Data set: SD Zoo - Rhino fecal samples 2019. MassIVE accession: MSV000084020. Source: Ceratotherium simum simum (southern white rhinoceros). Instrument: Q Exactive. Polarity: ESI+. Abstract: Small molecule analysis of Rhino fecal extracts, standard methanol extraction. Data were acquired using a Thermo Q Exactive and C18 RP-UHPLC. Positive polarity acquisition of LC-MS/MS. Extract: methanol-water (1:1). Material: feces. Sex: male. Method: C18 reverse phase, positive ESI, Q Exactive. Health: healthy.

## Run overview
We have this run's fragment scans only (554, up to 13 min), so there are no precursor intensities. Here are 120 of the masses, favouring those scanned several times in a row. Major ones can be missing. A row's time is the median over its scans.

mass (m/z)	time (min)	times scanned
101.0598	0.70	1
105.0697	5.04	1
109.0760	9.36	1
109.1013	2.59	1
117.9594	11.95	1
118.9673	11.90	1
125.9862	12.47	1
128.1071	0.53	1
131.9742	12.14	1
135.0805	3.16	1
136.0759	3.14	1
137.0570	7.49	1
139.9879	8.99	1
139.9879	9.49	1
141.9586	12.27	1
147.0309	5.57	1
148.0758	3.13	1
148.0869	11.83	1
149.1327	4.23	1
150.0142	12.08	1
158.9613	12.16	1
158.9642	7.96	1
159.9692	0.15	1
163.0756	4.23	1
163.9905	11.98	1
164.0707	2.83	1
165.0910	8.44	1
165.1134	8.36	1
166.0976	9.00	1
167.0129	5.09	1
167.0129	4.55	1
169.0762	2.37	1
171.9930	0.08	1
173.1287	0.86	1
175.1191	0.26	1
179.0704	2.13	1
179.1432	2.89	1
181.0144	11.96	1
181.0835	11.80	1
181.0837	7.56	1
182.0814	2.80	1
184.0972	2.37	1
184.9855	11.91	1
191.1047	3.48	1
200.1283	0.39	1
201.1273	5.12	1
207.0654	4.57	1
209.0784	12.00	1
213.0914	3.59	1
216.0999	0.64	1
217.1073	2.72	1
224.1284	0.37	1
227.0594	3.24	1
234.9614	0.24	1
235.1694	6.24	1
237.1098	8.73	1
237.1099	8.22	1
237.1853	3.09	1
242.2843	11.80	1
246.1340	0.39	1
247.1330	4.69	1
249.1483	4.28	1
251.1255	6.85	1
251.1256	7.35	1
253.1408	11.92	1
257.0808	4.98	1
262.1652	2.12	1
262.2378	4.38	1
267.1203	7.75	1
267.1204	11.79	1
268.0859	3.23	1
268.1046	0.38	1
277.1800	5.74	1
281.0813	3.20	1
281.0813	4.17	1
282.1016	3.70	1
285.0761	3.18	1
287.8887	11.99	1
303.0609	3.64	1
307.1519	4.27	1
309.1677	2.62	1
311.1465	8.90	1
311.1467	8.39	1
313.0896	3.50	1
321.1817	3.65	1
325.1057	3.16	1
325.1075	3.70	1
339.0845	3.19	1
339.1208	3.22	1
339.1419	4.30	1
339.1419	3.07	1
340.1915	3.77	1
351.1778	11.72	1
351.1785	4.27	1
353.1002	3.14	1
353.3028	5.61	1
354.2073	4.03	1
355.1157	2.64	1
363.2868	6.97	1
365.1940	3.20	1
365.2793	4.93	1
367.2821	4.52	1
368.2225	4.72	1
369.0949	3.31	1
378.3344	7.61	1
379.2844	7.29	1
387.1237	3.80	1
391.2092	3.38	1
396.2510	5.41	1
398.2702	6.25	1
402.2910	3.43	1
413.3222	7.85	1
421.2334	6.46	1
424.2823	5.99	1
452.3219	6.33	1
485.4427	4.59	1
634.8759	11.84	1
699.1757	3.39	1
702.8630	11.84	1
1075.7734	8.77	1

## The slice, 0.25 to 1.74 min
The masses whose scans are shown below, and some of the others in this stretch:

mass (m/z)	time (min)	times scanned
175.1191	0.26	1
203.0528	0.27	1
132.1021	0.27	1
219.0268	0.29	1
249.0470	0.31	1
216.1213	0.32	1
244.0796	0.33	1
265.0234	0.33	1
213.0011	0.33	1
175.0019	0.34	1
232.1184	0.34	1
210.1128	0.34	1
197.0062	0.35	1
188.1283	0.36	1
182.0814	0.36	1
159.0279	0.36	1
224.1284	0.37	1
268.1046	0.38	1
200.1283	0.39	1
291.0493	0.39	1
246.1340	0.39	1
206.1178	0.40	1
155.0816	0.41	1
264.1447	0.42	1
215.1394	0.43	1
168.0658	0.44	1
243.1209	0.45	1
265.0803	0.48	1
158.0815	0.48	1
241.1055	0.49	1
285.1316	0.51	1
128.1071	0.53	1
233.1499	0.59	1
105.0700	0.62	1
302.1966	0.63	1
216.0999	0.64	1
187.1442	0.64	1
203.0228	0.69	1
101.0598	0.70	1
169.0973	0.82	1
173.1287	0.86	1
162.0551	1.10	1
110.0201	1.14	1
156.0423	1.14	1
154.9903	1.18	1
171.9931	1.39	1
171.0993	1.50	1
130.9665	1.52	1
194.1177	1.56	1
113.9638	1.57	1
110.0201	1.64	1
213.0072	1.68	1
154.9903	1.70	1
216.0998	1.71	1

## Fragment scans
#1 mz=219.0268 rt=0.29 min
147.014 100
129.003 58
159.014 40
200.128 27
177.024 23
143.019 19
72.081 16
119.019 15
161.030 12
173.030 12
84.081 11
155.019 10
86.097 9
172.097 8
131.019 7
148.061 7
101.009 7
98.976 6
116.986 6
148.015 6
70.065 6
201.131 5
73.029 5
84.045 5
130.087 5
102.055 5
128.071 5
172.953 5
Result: By mass alone: 84.045 C4H6NO+, 73.029 C3H5O2+, 70.065 C4H8N+. Formula: undetermined. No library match.

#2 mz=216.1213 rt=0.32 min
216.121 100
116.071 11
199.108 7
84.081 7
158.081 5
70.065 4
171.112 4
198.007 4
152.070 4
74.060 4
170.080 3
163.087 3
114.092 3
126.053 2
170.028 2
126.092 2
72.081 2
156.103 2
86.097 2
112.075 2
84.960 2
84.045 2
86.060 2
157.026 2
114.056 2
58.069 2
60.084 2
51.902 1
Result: Mass differences fit C2H6O to 170.080. By mass alone: 158.081 C7H12NO3+, 86.097 C5H12N+, 86.060 C4H8NO+, 84.081 C5H10N+, 84.045 C4H6NO+, 74.060 C3H8NO+, 72.081 C4H10N+. Formula: undetermined. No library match.

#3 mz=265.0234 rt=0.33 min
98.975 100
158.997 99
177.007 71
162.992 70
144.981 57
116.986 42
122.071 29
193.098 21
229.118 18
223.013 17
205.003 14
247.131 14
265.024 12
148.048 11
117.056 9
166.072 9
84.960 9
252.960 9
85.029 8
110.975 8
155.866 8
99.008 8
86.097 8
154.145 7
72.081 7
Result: Probably not a sample metabolite as such: calcium adduct ion, CaC7H13O8+.

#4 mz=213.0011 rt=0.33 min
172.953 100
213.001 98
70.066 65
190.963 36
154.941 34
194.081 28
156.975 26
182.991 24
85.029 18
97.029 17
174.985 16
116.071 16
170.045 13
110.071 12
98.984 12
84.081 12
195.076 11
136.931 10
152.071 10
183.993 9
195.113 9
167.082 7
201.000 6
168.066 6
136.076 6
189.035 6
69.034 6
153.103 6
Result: Mass differences fit CH2O to 182.991. By mass alone: 85.029 C4H5O2+. Formula: undetermined. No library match.

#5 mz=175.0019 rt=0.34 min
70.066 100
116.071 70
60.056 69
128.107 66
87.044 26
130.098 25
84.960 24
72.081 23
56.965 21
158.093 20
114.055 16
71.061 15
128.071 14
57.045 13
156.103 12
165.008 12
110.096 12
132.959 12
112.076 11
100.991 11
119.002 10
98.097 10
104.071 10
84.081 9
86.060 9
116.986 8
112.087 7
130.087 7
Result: Formula: undetermined. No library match.

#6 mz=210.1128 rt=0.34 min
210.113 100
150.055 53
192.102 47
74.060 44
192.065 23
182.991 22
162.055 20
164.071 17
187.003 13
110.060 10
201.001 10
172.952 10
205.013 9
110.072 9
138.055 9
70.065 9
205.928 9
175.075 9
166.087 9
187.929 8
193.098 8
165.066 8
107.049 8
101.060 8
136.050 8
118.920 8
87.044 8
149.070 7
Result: Likely formula C11H15NO3 ([M+H]+, ion C11H16NO3+).
Assigned peaks: 70.065: C4H8N+ | 74.060: C3H8NO+ | 87.044: C4H7O2+ | 101.060: C5H9O2+ | 107.049: C7H7O+ | 110.060: C6H8NO+ | 138.055: C7H8NO2+ | 150.055: C8H8NO2+ | 162.055: C9H8NO2+ | 164.071: C9H10NO2+ | 166.087: C9H12NO2+ | 175.075: C11H11O2+ | 192.102: C11H14NO2+ | 210.113: precursor

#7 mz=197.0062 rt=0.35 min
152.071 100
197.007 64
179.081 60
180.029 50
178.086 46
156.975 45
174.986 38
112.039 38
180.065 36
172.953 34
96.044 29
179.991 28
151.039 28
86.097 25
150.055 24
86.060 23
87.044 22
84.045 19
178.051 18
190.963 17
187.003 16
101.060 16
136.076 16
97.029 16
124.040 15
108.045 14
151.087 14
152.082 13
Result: By mass alone: 97.029 C5H5O2+. Formula: undetermined. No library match.

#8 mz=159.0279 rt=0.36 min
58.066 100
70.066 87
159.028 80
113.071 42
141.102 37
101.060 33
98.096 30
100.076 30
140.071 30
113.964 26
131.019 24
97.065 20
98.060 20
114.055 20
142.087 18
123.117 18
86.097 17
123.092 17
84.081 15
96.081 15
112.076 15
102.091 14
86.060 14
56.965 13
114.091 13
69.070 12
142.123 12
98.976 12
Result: Best ion formula, uncertain: C5H4N4NaO+. This ion alone may not settle the call.

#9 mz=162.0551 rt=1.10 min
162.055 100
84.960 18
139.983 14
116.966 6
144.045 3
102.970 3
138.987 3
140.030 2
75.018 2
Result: Probably not a sample metabolite as such: magnesium adduct ion, MgC3H12N3OS+.

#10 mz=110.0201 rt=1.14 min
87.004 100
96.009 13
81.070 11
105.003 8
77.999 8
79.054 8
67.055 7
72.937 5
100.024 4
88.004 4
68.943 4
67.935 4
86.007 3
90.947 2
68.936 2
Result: Likely inorganic or metal-containing ion. A better scan would help confirm this.

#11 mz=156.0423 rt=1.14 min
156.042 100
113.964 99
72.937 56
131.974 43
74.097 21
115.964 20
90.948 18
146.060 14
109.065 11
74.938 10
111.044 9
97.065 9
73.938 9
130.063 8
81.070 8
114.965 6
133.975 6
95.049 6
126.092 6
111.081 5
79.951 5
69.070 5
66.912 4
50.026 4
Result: Best ion formula, uncertain: C8H7NNaO+. This ion alone may not settle the call. Much of the strong signal is not assigned to this ion.

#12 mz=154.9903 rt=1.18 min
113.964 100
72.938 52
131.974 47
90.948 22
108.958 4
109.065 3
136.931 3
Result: Likely inorganic or metal-containing ion.

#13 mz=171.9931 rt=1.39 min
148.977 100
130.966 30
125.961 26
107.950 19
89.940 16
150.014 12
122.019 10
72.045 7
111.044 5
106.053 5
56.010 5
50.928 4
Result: Likely inorganic or metal-containing ion.

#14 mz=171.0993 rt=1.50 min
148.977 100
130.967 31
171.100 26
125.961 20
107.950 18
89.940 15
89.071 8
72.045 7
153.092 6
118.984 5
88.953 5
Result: Formula: undetermined. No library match.

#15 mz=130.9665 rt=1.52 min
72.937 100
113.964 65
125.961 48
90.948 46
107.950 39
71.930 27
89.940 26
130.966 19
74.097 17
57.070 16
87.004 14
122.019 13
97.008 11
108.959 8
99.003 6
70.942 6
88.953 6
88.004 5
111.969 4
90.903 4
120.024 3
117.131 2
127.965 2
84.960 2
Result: Probably not a sample metabolite as such: iron adduct ion, FeC2H5NO2+.

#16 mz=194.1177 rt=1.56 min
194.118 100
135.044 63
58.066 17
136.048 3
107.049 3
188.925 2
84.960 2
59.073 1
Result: Tentatively (4-carboxyphenyl)methyl-trimethylazanium, C[N+](C)(C)Cc1ccc(C(=O)O)cc1 (C11H16NO2, [M]+).
Assigned peaks: 58.066: C3H8N+ | 107.049: C7H7O+ | 135.044: C8H7O2+ | 194.118: precursor
Possible structures for C11H16NO2 [M]+ (probability): (4-carboxyphenyl)methyl-trimethylazanium, C[N+](C)(C)Cc1ccc(C(=O)O)cc1, p=0.58 | (3-carboxyphenyl)methyl-trimethylazanium, C[N+](C)(C)Cc1cccc(C(=O)O)c1, p=0.06 | none of these, p=0.36

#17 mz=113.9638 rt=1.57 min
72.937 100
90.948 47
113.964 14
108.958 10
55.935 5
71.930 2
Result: Likely inorganic or metal-containing ion.

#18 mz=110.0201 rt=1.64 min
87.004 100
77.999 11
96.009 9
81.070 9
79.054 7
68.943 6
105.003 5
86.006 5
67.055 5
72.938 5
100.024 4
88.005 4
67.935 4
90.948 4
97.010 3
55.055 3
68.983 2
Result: Likely inorganic or metal-containing ion. A better scan would help confirm this.

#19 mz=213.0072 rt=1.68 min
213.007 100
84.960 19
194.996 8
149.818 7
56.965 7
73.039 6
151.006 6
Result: Probably not a sample metabolite as such: calcium adduct ion, CaC7H9O5+.

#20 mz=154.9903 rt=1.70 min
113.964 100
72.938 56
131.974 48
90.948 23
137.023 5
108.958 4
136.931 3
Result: Likely inorganic or metal-containing ion.

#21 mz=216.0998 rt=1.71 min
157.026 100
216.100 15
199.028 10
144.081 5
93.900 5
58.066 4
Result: Best ion formula, uncertain: C11H15NNaO2+.
Assigned peaks: 58.066: C3H8N+ | 144.081: C10H10N+ | 157.026: C8H6NaO2+ | 216.100: precursor
Possible structures for C11H15NO2 [M+Na]+ (probability): 2-phenyl-2-(trimethylazaniumyl)acetate, C[N+](C)(C)C(C(=O)[O-])c1ccccc1, p=0.10 | none of these, p=0.90

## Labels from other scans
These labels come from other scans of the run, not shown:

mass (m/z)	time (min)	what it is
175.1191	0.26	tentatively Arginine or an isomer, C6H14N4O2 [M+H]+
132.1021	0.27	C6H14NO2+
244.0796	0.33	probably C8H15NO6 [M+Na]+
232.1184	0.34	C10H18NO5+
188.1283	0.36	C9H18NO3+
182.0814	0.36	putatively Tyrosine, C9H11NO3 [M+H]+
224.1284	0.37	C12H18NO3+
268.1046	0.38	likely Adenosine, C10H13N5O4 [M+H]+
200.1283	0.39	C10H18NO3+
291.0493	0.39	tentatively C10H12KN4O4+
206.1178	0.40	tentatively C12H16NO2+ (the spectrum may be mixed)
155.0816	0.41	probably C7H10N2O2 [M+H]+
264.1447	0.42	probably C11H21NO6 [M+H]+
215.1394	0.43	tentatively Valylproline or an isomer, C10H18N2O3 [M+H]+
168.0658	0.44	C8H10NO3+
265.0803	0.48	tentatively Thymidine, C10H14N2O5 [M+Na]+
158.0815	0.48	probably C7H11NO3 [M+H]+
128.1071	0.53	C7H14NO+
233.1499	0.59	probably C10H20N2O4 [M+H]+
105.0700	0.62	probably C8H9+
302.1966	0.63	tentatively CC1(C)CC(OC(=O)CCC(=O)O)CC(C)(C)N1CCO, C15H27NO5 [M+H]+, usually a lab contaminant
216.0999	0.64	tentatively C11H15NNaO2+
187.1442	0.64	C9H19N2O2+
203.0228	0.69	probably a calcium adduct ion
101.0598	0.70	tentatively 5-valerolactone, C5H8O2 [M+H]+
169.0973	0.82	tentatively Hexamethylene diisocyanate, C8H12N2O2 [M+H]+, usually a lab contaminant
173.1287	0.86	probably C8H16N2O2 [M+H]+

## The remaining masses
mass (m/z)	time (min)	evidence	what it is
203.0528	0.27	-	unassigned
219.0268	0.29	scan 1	unassigned
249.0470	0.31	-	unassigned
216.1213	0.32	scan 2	unassigned
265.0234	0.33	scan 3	probably a calcium adduct ion
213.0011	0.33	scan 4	unassigned
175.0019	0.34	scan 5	unassigned
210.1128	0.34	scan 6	probably C11H15NO3 [M+H]+
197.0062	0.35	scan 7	unassigned
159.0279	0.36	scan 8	tentatively C5H4N4NaO+
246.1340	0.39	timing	probably [M+H-H2O]+ of the molecule that gives 264.1447 (C11H21NO6)
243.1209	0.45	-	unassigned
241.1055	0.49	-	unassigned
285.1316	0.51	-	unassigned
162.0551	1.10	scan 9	probably a magnesium adduct ion
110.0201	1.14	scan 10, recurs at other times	probably an inorganic or metal-containing ion (perhaps background, or a peak's tail)
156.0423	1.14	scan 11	tentatively C8H7NNaO+ (the spectrum may be mixed)
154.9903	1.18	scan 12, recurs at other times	probably an inorganic or metal-containing ion (perhaps background, or a peak's tail)
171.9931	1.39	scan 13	probably an inorganic or metal-containing ion
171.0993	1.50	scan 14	unassigned
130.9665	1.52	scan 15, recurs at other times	probably an iron adduct ion (perhaps background, or a peak's tail)
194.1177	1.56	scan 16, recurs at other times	tentatively (4-carboxyphenyl)methyl-trimethylazanium, C11H16NO2 [M]+, usually a lab contaminant (perhaps background, or a peak's tail)
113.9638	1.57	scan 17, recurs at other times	probably an inorganic or metal-containing ion (perhaps background, or a peak's tail)
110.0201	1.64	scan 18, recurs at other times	probably an inorganic or metal-containing ion (perhaps background, or a peak's tail)
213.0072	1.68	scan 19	probably a calcium adduct ion
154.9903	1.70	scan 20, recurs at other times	probably an inorganic or metal-containing ion (perhaps background, or a peak's tail)
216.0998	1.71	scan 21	tentatively C11H15NNaO2+

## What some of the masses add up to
- At 0.42 min, 2 masses probably come from one molecule, C11H21NO6: 264.1447 [M+H]+ and 246.1340 [M+H-H2O]+.